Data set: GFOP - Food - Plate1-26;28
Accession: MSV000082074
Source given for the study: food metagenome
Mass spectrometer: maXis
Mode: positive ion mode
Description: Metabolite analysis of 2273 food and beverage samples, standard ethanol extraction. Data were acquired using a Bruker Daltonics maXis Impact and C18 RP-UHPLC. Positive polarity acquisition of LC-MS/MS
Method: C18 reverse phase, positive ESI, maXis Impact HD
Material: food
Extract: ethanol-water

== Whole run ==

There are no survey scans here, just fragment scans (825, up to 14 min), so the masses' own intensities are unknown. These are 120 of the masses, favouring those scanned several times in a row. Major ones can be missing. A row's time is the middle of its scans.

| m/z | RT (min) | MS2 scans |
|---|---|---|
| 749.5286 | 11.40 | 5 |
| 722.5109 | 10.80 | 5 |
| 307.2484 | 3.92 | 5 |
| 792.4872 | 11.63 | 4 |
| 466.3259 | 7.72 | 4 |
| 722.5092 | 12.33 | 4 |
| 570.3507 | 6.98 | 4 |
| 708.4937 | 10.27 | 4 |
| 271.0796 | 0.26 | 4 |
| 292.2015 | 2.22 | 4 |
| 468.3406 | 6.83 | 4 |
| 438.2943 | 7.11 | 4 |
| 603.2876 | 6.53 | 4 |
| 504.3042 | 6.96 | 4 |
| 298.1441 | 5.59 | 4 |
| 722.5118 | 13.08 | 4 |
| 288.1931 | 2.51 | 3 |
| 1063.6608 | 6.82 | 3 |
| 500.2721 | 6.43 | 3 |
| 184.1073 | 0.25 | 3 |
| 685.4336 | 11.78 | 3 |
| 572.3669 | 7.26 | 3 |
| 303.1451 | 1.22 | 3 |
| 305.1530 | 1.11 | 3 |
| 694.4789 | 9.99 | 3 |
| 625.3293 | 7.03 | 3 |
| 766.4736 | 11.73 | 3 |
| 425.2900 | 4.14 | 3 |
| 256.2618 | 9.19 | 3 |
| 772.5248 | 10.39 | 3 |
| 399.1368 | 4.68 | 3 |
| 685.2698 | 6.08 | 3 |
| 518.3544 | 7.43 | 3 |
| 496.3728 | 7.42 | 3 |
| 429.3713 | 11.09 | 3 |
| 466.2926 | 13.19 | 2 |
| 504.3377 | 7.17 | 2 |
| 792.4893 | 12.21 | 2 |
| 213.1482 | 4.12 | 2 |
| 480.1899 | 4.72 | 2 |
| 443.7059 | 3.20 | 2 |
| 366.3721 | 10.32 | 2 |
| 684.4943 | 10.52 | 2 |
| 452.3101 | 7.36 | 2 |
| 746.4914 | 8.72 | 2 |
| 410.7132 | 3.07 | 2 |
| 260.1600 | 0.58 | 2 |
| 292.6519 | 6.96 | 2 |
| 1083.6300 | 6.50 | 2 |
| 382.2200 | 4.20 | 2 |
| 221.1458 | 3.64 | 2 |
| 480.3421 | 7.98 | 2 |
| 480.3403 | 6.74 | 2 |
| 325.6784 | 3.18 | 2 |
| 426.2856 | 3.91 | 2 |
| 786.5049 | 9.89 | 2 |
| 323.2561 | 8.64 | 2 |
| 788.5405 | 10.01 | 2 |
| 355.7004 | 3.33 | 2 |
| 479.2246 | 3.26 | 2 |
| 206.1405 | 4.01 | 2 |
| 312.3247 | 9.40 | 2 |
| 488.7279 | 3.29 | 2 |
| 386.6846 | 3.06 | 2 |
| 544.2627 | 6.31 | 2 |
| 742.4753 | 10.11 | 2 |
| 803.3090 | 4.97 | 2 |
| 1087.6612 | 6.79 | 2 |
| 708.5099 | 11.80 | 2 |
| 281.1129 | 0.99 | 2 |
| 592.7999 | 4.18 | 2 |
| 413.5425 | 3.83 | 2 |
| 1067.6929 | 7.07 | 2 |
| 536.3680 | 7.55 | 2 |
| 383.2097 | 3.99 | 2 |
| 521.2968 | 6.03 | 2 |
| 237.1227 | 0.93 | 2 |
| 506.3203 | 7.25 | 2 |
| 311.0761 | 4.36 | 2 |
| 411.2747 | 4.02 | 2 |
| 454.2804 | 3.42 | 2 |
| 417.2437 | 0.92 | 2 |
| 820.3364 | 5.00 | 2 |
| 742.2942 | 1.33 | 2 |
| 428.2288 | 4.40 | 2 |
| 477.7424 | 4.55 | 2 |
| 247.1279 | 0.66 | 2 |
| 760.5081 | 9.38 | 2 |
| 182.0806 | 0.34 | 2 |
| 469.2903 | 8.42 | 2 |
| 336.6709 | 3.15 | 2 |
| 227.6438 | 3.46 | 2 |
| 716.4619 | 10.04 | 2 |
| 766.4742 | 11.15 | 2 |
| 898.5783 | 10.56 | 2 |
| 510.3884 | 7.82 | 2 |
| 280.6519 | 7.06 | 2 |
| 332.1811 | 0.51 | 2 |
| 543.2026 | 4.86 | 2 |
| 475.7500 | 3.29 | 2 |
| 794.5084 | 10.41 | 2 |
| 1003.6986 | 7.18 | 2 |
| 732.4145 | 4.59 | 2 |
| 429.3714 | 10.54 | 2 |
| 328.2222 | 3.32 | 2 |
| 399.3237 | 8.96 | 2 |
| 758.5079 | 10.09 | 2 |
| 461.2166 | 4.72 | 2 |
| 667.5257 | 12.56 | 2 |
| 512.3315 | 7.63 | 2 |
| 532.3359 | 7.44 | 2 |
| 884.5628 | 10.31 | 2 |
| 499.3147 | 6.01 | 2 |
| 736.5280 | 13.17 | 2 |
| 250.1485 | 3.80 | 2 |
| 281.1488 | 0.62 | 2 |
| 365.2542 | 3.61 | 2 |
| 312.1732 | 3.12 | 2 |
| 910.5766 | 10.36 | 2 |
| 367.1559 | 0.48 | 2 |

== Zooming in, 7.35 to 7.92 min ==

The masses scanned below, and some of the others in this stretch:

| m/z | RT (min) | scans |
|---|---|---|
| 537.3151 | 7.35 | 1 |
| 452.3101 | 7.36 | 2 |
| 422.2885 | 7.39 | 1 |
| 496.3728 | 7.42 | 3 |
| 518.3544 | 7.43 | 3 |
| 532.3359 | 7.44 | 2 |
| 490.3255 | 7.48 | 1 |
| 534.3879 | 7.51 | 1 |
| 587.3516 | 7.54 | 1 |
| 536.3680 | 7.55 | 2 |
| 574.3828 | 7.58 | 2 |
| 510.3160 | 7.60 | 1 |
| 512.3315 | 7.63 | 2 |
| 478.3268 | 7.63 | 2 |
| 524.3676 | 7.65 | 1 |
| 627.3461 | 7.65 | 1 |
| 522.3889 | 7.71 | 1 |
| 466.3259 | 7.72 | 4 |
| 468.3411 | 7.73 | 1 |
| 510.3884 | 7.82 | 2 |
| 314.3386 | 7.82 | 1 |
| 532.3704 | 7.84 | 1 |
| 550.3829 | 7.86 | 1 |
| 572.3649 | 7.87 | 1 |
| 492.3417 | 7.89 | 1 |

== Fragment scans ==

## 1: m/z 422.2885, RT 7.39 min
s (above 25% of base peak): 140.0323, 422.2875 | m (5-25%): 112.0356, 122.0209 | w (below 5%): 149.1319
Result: The ion is C24H40NO5+. Likely class: Benzene and substituted derivatives.
Chance of each structure for C24H39NO5 [M+H]+:
  18-(4-nitrophenoxy)octadecanoic acid, O=C(O)CCCCCCCCCCCCCCCCCOc1ccc([N+](=O)[O-])cc1 (0.13)
  not listed (0.87)
Peak assignments:
  m/z 140.0323 C6H6NO3+
  m/z 149.1319 C11H17+
  m/z 422.2875 C24H40NO5+ (precursor)

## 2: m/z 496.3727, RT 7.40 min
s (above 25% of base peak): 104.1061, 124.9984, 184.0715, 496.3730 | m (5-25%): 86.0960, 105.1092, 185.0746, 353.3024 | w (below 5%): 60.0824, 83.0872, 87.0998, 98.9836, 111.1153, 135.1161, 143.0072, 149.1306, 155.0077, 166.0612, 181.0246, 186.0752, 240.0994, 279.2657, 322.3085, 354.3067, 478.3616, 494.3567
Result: Tentatively the lipid LPC O-17:0 (C25H54NO6P, [M+H]+).
Peak assignments:
  m/z 86.0960 C5H12N+
  m/z 104.1061 C5H14NO+
  m/z 124.9984 C2H6O4P+
  m/z 184.0715 C5H15NO4P+
  m/z 353.3024 C22H41O3+
  m/z 496.3730 C25H55NO6P+ (precursor)

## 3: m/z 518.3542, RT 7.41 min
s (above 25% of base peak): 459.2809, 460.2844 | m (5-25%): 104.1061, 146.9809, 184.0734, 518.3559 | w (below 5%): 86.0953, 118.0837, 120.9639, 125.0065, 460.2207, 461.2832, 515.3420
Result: Elutes with scan 2, and together they fit one molecule, C25H54NO6P, as [M+H]+ there and [M+Na]+ here. Probably LPC O-17:0, C25H54NO6P, as [M+Na]+.
Peak assignments:
  m/z 104.1061 C5H14NO+
  m/z 146.9809 C2H5NaO4P+
  m/z 459.2809 C22H45NaO6P+ (C3H9N lost)
  m/z 518.3559 C25H54NNaO6P+ (precursor)

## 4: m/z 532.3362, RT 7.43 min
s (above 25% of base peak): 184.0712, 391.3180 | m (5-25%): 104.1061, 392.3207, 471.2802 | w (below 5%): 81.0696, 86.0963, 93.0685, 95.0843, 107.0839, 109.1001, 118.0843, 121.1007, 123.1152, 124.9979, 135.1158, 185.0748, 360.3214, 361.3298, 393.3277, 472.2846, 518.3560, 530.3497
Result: The ion is C27H51NO7P+. Likely class: Glycerophospholipids.
Peak assignments:
  m/z 104.1061 C5H14NO+
  m/z 184.0712 C5H15NO4P+
  m/z 391.3180 C25H43O3+ (C2H8NO4P lost)
  m/z 471.2802 C25H44O6P+ (C2H7NO lost)

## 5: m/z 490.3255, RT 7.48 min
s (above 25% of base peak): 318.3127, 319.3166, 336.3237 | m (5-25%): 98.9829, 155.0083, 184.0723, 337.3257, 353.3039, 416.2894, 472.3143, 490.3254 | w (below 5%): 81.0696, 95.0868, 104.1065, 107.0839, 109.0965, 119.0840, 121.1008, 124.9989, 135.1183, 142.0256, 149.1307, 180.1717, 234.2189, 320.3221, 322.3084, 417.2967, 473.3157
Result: Ion C25H49NO6P+, likely [M+H]+ of C25H48NO6P; structure open. Likely class: Glycerophospholipids.
Chance of each structure for C25H48NO6P [M+H]+:
  CCC=CCC=CCC=CCCCCCCCCCCNCCOP(=O)(O)OCC(O)CO (in silico) (0.06)
  CCCCCCCCC=CCCCCCCCCC#COCC(O)COP(=O)(O)OCCN (0.04)
  not listed (0.90)
Peak assignments:
  m/z 98.9829 H4O4P+
  m/z 104.1065 C5H14NO+
  m/z 155.0083 C3H8O5P+
  m/z 318.3127 C22H40N+ (C3H9O6P lost)
  m/z 336.3237 C22H42NO+ (C3H7O5P lost)
  m/z 353.3039 C22H41O3+ (C3H8NO3P lost)
  m/z 416.2894 C22H43NO4P+ (C3H6O2 lost)
  m/z 472.3143 C25H47NO5P+ (H2O lost)
  m/z 490.3254 C25H49NO6P+ (precursor)

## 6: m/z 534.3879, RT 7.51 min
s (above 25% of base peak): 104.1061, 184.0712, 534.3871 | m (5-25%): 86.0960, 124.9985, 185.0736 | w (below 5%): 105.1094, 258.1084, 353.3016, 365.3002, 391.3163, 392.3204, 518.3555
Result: Ion C28H57NO6P+, likely [M+H]+ of C28H56NO6P; structure open. Likely class: Glycerophospholipids.
Peak assignments:
  m/z 86.0960 C5H12N+
  m/z 104.1061 C5H14NO+
  m/z 124.9985 C2H6O4P+
  m/z 184.0712 C5H15NO4P+
  m/z 534.3871 C28H57NO6P+ (precursor)

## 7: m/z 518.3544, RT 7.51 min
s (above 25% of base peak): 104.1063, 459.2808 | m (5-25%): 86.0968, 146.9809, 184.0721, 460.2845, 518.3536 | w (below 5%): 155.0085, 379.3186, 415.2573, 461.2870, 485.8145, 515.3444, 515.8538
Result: Comes out with scan 2, and the two masses fit one molecule, C25H54NO6P, as [M+H]+ there and [M+Na]+ here. Probably LPC O-17:0, C25H54NO6P, as [M+Na]+.
Peak assignments:
  m/z 86.0968 C5H12N+
  m/z 104.1063 C5H14NO+
  m/z 146.9809 C2H5NaO4P+
  m/z 459.2808 C22H45NaO6P+ (C3H9N lost)
  m/z 518.3536 C25H54NNaO6P+ (precursor)

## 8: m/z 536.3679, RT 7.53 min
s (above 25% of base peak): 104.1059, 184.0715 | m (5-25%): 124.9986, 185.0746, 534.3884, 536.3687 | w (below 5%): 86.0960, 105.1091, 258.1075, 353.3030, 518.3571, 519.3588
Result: LPC 19:1, C27H54NO7P, [M+H]+; lysophosphatidylcholine by its class-specific fragments. The chain is known only by its carbons and double bonds.
Peak assignments:
  m/z 86.0960 C5H12N+
  m/z 104.1059 C5H14NO+
  m/z 124.9986 C2H6O4P+
  m/z 184.0715 C5H15NO4P+
  m/z 536.3687 C27H55NO7P+ (precursor)

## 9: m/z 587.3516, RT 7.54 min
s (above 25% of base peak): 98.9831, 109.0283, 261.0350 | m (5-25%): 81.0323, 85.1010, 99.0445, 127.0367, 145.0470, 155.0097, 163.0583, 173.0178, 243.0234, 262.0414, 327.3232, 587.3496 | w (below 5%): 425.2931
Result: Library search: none. Ranked ion formulas (unconfirmed): C32H52NaO8+, score 0.32. Fragments with one fitting formula: 99.0445 C5H7O2+, 85.1010 C6H13+.

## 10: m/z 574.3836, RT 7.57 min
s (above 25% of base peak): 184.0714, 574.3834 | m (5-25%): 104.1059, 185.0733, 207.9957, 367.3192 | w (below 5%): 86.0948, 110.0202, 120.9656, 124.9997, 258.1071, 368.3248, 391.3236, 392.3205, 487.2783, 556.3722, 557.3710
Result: Fragments are those of a lysophosphatidylcholine. Mass fits LPC 22:3, C30H56NO7P, as [M+H]+. The chain is known only by its carbons and double bonds.
Peak assignments:
  m/z 104.1059 C5H14NO+
  m/z 184.0714 C5H15NO4P+
  m/z 367.3192 C23H43O3+
  m/z 574.3834 C30H57NO7P+ (precursor)

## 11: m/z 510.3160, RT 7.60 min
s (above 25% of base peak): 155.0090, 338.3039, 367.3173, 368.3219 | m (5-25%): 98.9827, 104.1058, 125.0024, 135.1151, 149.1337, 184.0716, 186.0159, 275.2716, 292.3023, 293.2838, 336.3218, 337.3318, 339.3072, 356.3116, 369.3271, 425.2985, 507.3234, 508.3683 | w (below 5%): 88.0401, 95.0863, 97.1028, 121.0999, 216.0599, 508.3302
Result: Ion C24H49NO8P+, likely [M+H]+ of C24H48NO8P; structure open. Likely class: Glycerophospholipids.
Peak assignments:
  m/z 98.9827 H4O4P+
  m/z 104.1058 C5H14NO+
  m/z 121.0999 C9H13+
  m/z 135.1151 C10H15+
  m/z 155.0090 C3H8O5P+
  m/z 184.0716 C5H15NO4P+
  m/z 216.0599 C5H15NO6P+
  m/z 275.2716 C20H35+
  m/z 293.2838 C20H37O+
  m/z 336.3218 C22H42NO+ (C2H7O7P lost)
  m/z 338.3039 C21H40NO2+ (C3H9O6P lost)
  m/z 356.3116 C21H42NO3+ (C3H7O5P lost)
  m/z 367.3173 C23H43O3+ (CH6NO5P lost)
  m/z 425.2985 C21H46O6P+ (C3H3NO2 lost)

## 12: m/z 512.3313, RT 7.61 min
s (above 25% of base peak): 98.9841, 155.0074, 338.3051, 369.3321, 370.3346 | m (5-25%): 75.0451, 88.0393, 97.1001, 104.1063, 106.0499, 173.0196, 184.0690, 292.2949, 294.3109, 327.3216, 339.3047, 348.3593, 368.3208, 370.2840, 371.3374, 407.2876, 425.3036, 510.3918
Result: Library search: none. No confident formula. Fragments with one fitting formula: 104.1063 C5H14NO+, 97.1001 C7H13+, 88.0393 C3H6NO2+.

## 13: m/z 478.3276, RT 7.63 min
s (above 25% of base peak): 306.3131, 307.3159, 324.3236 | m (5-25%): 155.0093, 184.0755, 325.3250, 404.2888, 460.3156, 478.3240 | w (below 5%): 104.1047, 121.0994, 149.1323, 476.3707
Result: Probably LPE O-19:2, C24H48NO6P, as [M+H]+.
Peak assignments:
  m/z 104.1047 C5H14NO+
  m/z 155.0093 C3H8O5P+
  m/z 184.0755 C12H10NO+
  m/z 306.3131 C21H40N+ (C3H9O6P lost)
  m/z 324.3236 C21H42NO+ (C3H7O5P lost)
  m/z 404.2888 C21H43NO4P+ (C3H6O2 lost)
  m/z 460.3156 C24H47NO5P+ (H2O lost)
  m/z 478.3240 C24H49NO6P+ (precursor)

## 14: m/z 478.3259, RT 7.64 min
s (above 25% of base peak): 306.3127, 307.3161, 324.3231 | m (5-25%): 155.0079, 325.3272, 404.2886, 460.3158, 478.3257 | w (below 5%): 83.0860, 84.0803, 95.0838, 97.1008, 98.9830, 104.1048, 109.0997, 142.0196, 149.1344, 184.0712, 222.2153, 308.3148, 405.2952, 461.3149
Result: [M+H]+ of LPE O-19:2, C24H48NO6P.
Peak assignments:
  m/z 155.0079 C3H8O5P+
  m/z 306.3127 C21H40N+ (C3H9O6P lost)
  m/z 324.3231 C21H42NO+ (C3H7O5P lost)
  m/z 404.2886 C21H43NO4P+ (C3H6O2 lost)
  m/z 460.3158 C24H47NO5P+ (H2O lost)
  m/z 478.3257 C24H49NO6P+ (precursor)

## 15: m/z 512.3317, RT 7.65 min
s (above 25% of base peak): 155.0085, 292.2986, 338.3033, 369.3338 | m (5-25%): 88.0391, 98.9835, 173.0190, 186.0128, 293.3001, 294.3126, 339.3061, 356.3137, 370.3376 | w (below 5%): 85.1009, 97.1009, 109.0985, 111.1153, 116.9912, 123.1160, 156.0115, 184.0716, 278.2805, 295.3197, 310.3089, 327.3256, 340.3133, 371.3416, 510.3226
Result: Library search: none. Ranked ion formulas (unconfirmed): C24H51NO8P+, score 0.45. Fragments with one fitting formula: 88.0391 C3H6NO2+.

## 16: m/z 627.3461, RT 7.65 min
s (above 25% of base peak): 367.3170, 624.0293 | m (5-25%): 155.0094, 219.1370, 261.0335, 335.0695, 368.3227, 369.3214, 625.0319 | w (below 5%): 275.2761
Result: Tentatively the lipid LPI 20:1 (C29H55O12P, [M+H]+).
Peak assignments:
  m/z 155.0094 C3H8O5P+
  m/z 219.1370 C14H19O2+
  m/z 367.3170 C23H43O3+

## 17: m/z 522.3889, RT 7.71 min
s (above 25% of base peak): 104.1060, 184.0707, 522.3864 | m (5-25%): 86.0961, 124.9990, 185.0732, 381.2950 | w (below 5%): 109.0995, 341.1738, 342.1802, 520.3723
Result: [M+H]+ of LPC O-19:1, C27H56NO6P.
Peak assignments:
  m/z 86.0961 C5H12N+
  m/z 104.1060 C5H14NO+
  m/z 124.9990 C2H6O4P+
  m/z 184.0707 C5H15NO4P+
  m/z 522.3864 C27H57NO6P+ (precursor)

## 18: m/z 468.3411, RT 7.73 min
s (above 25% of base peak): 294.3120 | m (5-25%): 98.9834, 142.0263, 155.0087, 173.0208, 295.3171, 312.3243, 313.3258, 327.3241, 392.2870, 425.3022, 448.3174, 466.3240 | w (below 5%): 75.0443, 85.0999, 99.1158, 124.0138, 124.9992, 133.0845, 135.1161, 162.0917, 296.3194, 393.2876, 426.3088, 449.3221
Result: The ion is C23H51NO6P+. Likely class: Glycerophospholipids. May be an in-source fragment.
Peak assignments:
  m/z 98.9834 H4O4P+
  m/z 155.0087 C3H8O5P+
  m/z 294.3120 C20H40N+
  m/z 312.3243 C20H42NO+ (C3H9O5P lost)
  m/z 327.3241 C21H43O2+ (C2H8NO4P lost)
  m/z 392.2870 C20H43NO4P+ (C3H8O2 lost)
  m/z 425.3022 C21H46O6P+ (C2H5N lost)

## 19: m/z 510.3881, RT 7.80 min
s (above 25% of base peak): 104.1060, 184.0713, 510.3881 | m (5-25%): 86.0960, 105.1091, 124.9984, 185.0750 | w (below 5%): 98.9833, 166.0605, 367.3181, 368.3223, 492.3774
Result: [M+H]+ of LPC O-18:0, C26H56NO6P; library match, given at the level the spectrum supports. The spectrum gives chain length, not branching or attachment site. Class: ether lysophosphatidylcholine.
Peak assignments:
  m/z 86.0960 C5H12N+
  m/z 104.1060 C5H14NO+
  m/z 124.9984 C2H6O4P+
  m/z 184.0713 C5H15NO4P+
  m/z 510.3881 C26H57NO6P+ (precursor)

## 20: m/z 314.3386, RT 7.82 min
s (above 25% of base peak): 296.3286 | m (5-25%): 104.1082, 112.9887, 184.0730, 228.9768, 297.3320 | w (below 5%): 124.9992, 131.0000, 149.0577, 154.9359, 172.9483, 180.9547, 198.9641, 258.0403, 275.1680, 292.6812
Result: Ion C20H44NO+, likely [M+H]+ of C20H43NO; structure open. A better scan would help confirm this.
Peak assignments:
  m/z 296.3286 C20H42N+ (H2O lost)

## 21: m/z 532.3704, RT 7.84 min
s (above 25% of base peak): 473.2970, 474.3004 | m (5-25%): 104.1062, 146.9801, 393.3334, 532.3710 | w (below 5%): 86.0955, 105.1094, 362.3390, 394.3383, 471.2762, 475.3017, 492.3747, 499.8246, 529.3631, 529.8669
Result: Elutes with scan 19, and together they fit one molecule, C26H56NO6P, as [M+H]+ there and [M+Na]+ here. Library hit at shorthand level: LPC O-18:0 | C26H56NO6P | [M+Na]+. Branching and the place of the chain on the backbone are not determined. Class: ether lysophosphatidylcholine.
Peak assignments:
  m/z 86.0955 C5H12N+
  m/z 104.1062 C5H14NO+
  m/z 146.9801 C2H5NaO4P+
  m/z 473.2970 C23H47NaO6P+ (C3H9N lost)
  m/z 532.3710 C26H56NNaO6P+ (precursor)

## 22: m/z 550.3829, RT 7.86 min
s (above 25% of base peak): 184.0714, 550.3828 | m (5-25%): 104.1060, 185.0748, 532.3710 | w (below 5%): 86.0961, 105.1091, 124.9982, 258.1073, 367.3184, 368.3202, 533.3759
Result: lysophosphatidylcholine; LPC 20:1; C28H56NO7P; [M+H]+.
Peak assignments:
  m/z 104.1060 C5H14NO+
  m/z 124.9982 C2H6O4P+
  m/z 184.0714 C5H15NO4P+
  m/z 367.3184 C23H43O3+ (C5H14NO4P lost)
  m/z 532.3710 C28H55NO6P+ (H2O lost)
  m/z 550.3828 C28H57NO7P+ (precursor)

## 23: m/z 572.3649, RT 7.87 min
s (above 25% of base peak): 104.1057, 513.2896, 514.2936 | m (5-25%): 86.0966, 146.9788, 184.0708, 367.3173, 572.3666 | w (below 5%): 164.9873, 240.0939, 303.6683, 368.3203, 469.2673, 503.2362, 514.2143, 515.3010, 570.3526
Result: Appears at about the same time as scan 22, and together they fit one molecule, C28H56NO7P, as [M+H]+ there and [M+Na]+ here. So this ion is probably C28H56NNaO7P+.
Peak assignments:
  m/z 86.0966 C5H12N+
  m/z 104.1057 C5H14NO+
  m/z 513.2896 C25H47NaO7P+ (C3H9N lost)
  m/z 572.3666 C28H56NNaO7P+ (precursor)

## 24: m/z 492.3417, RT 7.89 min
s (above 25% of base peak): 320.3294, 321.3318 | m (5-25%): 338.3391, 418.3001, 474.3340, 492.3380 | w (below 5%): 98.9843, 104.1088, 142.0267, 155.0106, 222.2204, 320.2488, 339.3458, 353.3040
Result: Probably LPE O-20:2, C25H50NO6P, as [M+H]+.
Peak assignments:
  m/z 320.3294 C22H42N+ (C3H9O6P lost)
  m/z 338.3391 C22H44NO+ (C3H7O5P lost)
  m/z 353.3040 C22H41O3+ (C3H10NO3P lost)
  m/z 474.3340 C25H49NO5P+ (H2O lost)
  m/z 492.3380 C25H51NO6P+ (precursor)

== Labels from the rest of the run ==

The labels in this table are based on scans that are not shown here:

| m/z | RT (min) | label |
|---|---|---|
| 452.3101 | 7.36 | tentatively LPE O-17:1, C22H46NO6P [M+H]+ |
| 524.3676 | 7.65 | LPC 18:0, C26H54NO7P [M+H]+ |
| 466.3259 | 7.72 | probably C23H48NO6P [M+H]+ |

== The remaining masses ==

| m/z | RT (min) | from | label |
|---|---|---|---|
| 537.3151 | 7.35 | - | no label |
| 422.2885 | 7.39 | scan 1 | C24H40NO5+ |
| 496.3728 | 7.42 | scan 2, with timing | probably [M+H]+ of the molecule that gives 518.3544 (likely LPC O-17:0) |
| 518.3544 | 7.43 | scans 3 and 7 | likely LPC O-17:0, C25H54NO6P [M+Na]+ |
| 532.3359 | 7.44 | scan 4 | C27H51NO7P+ |
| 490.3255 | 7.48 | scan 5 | probably C25H48NO6P [M+H]+ |
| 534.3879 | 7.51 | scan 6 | probably C28H56NO6P [M+H]+ |
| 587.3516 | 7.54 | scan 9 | no label |
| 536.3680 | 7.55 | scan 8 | LPC 19:1, C27H54NO7P [M+H]+ |
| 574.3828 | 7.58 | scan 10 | LPC 22:3, C30H56NO7P [M+H]+ |
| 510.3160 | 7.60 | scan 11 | probably C24H48NO8P [M+H]+ |
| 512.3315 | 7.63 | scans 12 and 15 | no label |
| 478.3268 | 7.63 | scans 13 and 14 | likely LPE O-19:2, C24H48NO6P [M+H]+ |
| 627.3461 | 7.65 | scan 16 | tentatively LPI 20:1, C29H55O12P [M+H]+ |
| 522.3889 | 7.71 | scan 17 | LPC O-19:1, C27H56NO6P [M+H]+ |
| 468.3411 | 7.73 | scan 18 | C23H51NO6P+ |
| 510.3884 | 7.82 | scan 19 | putatively LPC O-18:0, C26H56NO6P [M+H]+ |
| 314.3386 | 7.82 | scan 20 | probably C20H43NO [M+H]+ |
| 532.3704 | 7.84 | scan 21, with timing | probably [M+Na]+ of the molecule that gives 510.3884 (putatively LPC O-18:0) |
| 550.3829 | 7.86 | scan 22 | LPC 20:1, C28H56NO7P [M+H]+ |
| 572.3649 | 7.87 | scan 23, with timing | probably [M+Na]+ of the molecule that gives 550.3829 (LPC 20:1) |
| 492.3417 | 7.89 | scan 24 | likely LPE O-20:2, C25H50NO6P [M+H]+ |

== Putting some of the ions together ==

- At 7.43 min, 2 masses probably come from one molecule, likely LPC O-17:0 (C25H54NO6P): 518.3544 [M+Na]+ and 496.3728 [M+H]+.
- At 7.82 min, 2 masses probably come from one molecule, putatively LPC O-18:0 (C26H56NO6P): 510.3884 [M+H]+ and 532.3704 [M+Na]+.
- At 7.86 min, 2 masses probably come from one molecule, LPC 20:1 (C28H56NO7P): 550.3829 [M+H]+ and 572.3649 [M+Na]+.